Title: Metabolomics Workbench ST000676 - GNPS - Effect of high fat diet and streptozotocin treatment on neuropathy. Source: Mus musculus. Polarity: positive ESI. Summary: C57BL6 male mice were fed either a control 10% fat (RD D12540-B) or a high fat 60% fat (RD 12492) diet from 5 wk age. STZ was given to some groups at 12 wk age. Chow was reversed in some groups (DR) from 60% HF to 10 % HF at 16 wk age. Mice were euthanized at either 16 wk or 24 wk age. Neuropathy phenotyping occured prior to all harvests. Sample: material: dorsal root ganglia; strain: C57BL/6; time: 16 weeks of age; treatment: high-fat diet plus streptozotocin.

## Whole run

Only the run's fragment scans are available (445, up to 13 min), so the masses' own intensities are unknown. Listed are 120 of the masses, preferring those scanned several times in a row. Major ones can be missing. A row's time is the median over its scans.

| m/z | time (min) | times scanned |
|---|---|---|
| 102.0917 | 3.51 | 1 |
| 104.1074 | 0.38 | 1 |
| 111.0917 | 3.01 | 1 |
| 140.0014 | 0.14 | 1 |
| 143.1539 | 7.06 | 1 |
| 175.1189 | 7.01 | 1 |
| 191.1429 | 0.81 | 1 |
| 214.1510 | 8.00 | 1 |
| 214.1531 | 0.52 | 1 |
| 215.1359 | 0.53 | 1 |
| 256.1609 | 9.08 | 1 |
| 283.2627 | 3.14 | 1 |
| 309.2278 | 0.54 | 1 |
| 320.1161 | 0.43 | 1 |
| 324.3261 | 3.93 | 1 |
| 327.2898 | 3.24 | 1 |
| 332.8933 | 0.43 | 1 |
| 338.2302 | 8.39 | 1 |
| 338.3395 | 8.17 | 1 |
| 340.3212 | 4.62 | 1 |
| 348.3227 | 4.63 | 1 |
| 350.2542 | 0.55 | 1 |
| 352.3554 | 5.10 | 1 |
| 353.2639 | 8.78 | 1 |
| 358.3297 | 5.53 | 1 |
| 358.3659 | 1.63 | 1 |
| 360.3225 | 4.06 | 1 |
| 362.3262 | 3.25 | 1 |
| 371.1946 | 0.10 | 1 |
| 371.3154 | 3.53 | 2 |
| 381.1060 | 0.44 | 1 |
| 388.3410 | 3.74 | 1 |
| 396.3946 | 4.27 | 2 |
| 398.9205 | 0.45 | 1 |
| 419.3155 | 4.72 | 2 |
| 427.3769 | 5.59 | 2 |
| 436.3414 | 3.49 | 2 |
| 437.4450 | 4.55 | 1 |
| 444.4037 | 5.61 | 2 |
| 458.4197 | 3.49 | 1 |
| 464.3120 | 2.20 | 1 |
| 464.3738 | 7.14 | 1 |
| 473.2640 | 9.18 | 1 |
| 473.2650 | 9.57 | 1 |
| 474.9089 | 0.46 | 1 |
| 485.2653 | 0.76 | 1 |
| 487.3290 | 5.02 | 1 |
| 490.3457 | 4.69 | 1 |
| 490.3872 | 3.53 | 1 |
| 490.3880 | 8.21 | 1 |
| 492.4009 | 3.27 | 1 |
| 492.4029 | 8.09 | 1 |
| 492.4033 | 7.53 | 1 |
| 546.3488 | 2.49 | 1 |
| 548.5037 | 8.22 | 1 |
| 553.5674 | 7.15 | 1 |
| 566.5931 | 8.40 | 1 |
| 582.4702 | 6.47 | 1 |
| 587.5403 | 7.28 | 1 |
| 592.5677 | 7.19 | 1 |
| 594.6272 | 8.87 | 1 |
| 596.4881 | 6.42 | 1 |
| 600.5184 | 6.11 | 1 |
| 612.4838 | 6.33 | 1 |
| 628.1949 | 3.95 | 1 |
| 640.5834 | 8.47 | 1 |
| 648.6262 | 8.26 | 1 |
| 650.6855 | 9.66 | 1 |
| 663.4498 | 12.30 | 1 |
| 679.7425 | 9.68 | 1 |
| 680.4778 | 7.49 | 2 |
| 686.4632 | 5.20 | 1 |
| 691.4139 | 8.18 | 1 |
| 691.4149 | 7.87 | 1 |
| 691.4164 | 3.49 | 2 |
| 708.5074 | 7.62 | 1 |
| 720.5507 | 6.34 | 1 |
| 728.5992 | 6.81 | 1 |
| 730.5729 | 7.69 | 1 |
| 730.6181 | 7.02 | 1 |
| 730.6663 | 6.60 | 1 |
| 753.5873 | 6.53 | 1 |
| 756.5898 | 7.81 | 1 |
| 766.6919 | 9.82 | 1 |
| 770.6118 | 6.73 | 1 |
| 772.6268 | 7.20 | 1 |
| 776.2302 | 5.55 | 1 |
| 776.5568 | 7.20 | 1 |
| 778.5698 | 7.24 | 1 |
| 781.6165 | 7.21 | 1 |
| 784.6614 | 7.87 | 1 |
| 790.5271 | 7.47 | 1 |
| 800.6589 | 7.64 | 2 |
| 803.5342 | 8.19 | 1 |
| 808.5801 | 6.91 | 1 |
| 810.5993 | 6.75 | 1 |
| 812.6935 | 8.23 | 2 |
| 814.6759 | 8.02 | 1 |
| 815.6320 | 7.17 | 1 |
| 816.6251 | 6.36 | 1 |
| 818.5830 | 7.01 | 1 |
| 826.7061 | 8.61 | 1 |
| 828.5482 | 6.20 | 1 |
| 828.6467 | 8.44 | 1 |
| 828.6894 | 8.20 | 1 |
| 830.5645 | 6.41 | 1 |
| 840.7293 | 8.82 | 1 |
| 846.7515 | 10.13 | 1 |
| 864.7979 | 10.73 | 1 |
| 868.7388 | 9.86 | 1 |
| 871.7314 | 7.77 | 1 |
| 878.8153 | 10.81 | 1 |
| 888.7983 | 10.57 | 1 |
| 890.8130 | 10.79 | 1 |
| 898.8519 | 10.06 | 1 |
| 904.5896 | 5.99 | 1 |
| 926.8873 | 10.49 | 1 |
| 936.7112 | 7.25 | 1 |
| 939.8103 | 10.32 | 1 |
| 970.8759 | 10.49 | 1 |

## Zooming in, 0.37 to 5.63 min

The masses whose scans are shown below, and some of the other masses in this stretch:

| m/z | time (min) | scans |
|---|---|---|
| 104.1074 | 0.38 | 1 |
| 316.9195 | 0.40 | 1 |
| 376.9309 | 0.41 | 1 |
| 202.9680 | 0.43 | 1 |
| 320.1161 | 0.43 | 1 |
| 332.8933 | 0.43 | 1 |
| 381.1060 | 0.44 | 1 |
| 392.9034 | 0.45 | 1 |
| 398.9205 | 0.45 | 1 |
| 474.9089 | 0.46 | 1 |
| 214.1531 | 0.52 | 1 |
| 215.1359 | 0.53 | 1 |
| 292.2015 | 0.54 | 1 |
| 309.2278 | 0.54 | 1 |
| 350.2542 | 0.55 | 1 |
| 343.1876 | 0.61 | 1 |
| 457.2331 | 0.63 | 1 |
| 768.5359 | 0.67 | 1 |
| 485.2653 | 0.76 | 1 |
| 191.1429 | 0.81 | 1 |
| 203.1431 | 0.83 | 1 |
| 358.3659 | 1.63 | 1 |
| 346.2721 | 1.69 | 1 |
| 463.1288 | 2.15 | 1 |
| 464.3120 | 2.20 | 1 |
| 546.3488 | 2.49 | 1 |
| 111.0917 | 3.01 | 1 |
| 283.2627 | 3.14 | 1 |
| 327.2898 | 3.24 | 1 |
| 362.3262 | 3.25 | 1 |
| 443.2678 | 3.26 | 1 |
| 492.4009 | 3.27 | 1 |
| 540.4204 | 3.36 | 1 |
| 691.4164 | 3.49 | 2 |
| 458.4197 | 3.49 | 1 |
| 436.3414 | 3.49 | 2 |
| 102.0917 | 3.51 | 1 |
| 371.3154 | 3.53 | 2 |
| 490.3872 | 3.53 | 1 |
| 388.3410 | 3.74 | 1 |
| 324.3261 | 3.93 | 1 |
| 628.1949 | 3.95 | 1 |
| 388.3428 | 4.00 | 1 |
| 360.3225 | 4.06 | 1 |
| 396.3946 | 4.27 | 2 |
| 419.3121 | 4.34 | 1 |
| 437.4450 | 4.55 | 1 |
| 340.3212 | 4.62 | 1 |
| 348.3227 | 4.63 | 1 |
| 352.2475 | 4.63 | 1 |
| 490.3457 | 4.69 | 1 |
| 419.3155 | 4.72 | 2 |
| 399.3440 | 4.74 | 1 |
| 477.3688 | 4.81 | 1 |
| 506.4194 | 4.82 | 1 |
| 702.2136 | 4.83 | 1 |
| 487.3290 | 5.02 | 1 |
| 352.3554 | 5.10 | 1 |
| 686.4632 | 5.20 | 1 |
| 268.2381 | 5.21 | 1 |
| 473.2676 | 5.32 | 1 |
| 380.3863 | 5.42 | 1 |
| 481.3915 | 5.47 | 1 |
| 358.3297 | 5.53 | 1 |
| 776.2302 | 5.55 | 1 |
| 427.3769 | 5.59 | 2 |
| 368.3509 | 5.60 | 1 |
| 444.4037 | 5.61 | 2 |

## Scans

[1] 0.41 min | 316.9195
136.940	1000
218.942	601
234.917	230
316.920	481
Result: Reads as salt cluster ion (C4H9O8PNaK2+). Confidence 0.97.

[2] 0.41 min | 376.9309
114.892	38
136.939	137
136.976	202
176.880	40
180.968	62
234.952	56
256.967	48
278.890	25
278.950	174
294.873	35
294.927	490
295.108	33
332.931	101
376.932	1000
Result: Reads as inorganic or metal-containing ion. Confidence 0.80.

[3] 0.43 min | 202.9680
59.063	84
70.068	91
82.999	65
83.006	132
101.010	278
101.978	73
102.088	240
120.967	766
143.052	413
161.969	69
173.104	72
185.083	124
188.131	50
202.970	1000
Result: Reads as salt cluster ion (C4H6O4Na2K+). This scan alone may not settle the call. Confidence 0.93.

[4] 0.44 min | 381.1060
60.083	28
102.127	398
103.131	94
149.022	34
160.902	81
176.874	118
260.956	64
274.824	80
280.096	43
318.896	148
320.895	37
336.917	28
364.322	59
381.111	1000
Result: Fragments with one fitting formula: 102.127 C6H16N+.

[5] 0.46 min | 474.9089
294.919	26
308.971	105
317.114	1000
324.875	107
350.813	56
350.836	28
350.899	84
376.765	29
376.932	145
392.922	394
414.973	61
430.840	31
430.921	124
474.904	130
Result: Mass differences fit CO2 to 430.921, H3PO4 to 376.932.

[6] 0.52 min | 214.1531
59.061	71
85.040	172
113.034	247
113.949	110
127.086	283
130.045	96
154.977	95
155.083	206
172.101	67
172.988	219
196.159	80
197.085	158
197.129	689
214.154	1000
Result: Formula candidates: C10H20N3O2+ 0.85. The first would be C10H19N3O2 as [M+H]+. Under C10H20N3O2+: peaks explained: 197.129 C10H17N2O2+, 127.086 C6H11N2O+, 113.034 C4H5N2O2+, 85.040 C3H5N2O+, 59.061 C2H7N2+.

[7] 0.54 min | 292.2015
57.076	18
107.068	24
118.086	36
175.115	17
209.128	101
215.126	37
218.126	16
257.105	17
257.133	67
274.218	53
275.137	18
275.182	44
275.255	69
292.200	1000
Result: Fragments with one fitting formula: 118.086 C5H12NO2+.

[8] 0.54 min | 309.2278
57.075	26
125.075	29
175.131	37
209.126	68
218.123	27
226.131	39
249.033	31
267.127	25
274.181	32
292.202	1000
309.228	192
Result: Mass differences fit NH3 to 292.202. Formula candidates: C16H29N4O2+ 0.67. The first would be C16H28N4O2 as [M+H]+.

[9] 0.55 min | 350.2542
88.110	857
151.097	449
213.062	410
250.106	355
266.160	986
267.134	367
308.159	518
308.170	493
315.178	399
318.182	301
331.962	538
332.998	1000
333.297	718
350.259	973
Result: No confident match or formula.

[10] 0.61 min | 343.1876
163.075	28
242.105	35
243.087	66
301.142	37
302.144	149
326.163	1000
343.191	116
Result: Mass differences fit NH3 to 326.163.

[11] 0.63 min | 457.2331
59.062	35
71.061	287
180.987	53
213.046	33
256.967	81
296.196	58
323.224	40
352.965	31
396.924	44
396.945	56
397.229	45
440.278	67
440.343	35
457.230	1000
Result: Fragments with one fitting formula: 71.061 C3H7N2+, 59.062 C2H7N2+.

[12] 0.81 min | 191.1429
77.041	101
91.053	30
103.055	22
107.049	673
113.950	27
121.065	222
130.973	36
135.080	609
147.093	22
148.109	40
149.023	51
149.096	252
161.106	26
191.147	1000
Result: Mass differences fit C3H6 to 149.096, C4H8 to 135.080. Formula candidates: C13H19O+ 0.81. Under C13H19O+: assigned product ions: 149.096 C10H13O+, 135.080 C9H11O+, 121.065 C8H9O+, 107.049 C7H7O+, 91.053 C7H7+.

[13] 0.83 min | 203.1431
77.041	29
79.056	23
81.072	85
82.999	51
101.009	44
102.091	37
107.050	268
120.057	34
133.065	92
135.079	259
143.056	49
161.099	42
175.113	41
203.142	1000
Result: Ion formula C14H19O+; adduct and structure open. Confidence 0.98. Class: Phenol ethers. This scan alone may not settle the call.
Fragment ions:
  m/z 107.050 C7H7O+
  m/z 133.065 C9H9O+
  m/z 135.079 C9H11O+
  m/z 175.113 C12H15O+
  m/z 203.142 precursor

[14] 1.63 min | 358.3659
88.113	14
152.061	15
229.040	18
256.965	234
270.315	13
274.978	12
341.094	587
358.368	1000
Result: Best ion formula, uncertain: C22H48NO2+.

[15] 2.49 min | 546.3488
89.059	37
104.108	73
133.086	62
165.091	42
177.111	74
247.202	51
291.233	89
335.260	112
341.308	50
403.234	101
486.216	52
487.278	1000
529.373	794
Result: Tentatively the lipid LPC 18:0 (C26H54NO7P, [M+Na]+). This scan alone may not settle the call. Confidence 0.65.
Fragment ions:
  m/z 104.108 C5H14NO+
  m/z 165.091 C10H13O2+
  m/z 247.202 C15H28NaO+
  m/z 291.233 C19H31O2+
  m/z 487.278 C23H45NaO7P+

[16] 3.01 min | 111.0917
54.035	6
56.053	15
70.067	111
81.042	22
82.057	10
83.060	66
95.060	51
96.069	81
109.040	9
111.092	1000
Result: Ion formula C6H11N2+; adduct and structure open. Confidence 1.00.
Fragment ions:
  m/z 54.035 C3H4N+
  m/z 83.060 C4H7N2+
  m/z 95.060 C5H7N2+
  m/z 111.092 precursor

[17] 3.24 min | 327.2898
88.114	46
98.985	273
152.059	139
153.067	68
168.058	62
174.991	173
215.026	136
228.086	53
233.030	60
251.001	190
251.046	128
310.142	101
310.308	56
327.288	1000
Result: Best ion formula, uncertain: C20H39O3+. This scan alone may not settle the call.

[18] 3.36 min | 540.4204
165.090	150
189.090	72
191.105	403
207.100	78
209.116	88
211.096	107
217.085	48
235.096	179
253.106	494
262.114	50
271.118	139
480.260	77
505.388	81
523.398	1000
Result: Best ion formula, uncertain: C31H58NO6+. Confidence 0.69.
Fragment ions:
  m/z 165.090 C10H13O2+
  m/z 189.090 C12H13O2+
  m/z 191.105 C12H15O2+
  m/z 207.100 C12H15O3+
  m/z 209.116 C12H17O3+
  m/z 211.096 C11H15O4+
  m/z 217.085 C13H13O3+
  m/z 235.096 C13H15O4+
  m/z 253.106 C13H17O5+
  m/z 271.118 C13H19O6+
  m/z 505.388 C31H53O5+
  m/z 523.398 C31H55O6+

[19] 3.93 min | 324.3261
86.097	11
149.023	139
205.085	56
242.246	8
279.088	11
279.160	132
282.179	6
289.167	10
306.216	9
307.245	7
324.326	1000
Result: Best ion formula, uncertain: C21H42NO+. This ion alone may not settle the call.

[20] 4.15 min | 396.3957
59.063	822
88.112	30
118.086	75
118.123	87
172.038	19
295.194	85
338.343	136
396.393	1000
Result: Fragments with one fitting formula: 118.123 C6H16NO+, 118.086 C5H12NO2+.

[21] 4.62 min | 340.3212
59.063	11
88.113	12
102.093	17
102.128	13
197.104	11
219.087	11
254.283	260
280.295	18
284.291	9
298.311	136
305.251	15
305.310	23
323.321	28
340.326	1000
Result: Mass differences fit C2H2O to 298.311. Formula candidates: C21H42NO2+ 0.76. The first would be C21H41NO2 as [M+H]+. Under C21H42NO2+: peaks explained: 298.311 C19H40NO+, 254.283 C17H36N+, 102.128 C6H16N+, 88.113 C5H14N+.

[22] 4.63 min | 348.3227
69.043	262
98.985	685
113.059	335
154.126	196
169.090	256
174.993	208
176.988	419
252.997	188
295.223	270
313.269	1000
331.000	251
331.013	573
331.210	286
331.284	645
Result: Best ion formula, uncertain: C23H42NO+. This scan alone may not settle the call.

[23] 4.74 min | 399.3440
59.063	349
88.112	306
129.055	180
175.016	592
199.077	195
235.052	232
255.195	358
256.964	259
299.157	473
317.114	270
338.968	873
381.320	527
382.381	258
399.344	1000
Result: Best ion formula, uncertain: C24H47O4+. This scan alone may not settle the call.

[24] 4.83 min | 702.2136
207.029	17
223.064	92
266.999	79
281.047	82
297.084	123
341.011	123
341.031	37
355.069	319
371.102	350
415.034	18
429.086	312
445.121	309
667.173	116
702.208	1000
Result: Reads as siloxane background ion. Confidence 0.95.

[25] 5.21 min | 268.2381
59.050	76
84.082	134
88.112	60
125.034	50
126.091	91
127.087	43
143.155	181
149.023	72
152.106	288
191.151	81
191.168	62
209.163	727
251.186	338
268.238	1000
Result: Mass differences fit C3H9N to 209.163. Fragments with one fitting formula: 143.155 C8H19N2+, 127.087 C6H11N2O+, 88.112 C5H14N+, 84.082 C5H10N+, 59.050 C3H7O+.

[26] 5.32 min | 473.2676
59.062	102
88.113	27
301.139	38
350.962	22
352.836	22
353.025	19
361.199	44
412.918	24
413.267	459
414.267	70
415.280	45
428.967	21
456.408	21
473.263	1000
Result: Fragments with one fitting formula: 88.113 C5H14N+. Formula candidates: C23H41N2O6S+ 0.09.

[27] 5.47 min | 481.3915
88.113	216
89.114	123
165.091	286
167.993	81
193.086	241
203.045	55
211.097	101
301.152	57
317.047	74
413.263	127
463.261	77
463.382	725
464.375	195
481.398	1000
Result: Mass differences fit H2O to 463.382. Fragments with one fitting formula: 88.113 C5H14N+.

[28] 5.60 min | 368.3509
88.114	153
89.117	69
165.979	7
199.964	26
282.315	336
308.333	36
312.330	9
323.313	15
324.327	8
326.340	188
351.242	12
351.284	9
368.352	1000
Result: Ion formula C23H46NO2+; adduct and structure open. This scan alone may not settle the call. Confidence 0.92.
Fragment ions:
  m/z 282.315 C19H40N+
  m/z 308.333 C21H42N+
  m/z 326.340 C21H44NO+
  m/z 368.352 precursor

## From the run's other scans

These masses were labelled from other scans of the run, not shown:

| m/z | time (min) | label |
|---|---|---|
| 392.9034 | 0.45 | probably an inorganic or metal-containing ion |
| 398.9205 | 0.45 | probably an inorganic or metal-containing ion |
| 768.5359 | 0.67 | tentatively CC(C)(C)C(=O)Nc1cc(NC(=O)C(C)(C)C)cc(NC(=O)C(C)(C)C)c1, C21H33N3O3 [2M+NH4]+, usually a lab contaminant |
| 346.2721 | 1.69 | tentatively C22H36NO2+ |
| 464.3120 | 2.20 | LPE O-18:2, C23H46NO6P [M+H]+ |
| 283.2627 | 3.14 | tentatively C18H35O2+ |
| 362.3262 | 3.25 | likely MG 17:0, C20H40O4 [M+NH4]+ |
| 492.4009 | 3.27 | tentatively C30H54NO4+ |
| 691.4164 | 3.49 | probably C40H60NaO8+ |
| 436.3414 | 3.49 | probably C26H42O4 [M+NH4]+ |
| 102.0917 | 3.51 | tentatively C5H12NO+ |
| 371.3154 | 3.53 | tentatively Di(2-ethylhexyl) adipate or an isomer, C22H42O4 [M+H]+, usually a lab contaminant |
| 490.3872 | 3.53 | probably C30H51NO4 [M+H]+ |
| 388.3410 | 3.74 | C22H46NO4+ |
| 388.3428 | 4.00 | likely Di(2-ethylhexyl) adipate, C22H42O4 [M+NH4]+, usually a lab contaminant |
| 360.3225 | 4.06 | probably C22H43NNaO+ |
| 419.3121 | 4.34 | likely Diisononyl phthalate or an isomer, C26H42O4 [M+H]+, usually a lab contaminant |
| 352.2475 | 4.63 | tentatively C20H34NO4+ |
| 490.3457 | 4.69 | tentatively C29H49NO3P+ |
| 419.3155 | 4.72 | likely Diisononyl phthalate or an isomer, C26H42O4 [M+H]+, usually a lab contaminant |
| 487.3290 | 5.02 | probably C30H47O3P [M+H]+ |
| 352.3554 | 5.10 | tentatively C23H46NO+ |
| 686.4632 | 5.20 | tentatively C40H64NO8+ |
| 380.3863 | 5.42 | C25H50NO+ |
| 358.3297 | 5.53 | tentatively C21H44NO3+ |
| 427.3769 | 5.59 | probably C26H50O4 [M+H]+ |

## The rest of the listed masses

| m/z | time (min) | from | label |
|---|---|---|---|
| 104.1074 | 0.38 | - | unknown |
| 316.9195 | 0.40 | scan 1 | probably a salt cluster ion |
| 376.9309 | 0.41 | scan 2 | probably an inorganic or metal-containing ion |
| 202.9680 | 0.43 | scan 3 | probably a salt cluster ion |
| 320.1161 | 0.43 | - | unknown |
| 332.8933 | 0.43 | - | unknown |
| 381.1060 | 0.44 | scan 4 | unknown |
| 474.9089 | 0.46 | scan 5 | unknown |
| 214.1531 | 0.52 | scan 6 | unknown |
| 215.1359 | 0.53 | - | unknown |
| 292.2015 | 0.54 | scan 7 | unknown |
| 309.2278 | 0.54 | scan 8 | unknown |
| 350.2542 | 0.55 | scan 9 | unknown |
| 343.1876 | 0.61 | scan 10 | unknown |
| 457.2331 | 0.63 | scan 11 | unknown |
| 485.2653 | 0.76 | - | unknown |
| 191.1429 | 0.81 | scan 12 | unknown |
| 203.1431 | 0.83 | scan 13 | probably C14H19O+ |
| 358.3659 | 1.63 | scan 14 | tentatively C22H48NO2+ |
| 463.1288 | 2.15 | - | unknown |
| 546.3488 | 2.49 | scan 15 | tentatively LPC 18:0, C26H54NO7P [M+Na]+ |
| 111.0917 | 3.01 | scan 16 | C6H11N2+ |
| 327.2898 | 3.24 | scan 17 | tentatively C20H39O3+ |
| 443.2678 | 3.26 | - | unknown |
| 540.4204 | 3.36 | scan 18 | tentatively C31H58NO6+ |
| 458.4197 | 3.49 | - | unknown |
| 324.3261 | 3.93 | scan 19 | tentatively C21H42NO+ |
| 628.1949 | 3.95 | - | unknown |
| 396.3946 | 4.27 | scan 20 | unknown |
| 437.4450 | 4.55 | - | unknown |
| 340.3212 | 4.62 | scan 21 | unknown |
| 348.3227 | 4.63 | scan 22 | tentatively C23H42NO+ |
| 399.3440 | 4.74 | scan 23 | tentatively C24H47O4+ |
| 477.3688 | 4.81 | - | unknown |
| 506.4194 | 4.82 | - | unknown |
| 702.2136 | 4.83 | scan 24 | probably a siloxane background ion |
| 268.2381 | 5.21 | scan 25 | unknown |
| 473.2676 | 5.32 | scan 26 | unknown |
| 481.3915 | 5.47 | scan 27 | unknown |
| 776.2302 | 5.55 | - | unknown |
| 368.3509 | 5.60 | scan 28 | probably C23H46NO2+ |
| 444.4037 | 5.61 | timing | probably [M+NH4]+ of the molecule that gives 427.3769 (C26H50O4) |

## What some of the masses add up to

- At 5.59 min, 2 masses probably come from one molecule, C26H50O4: 427.3769 [M+H]+ and 444.4037 [M+NH4]+.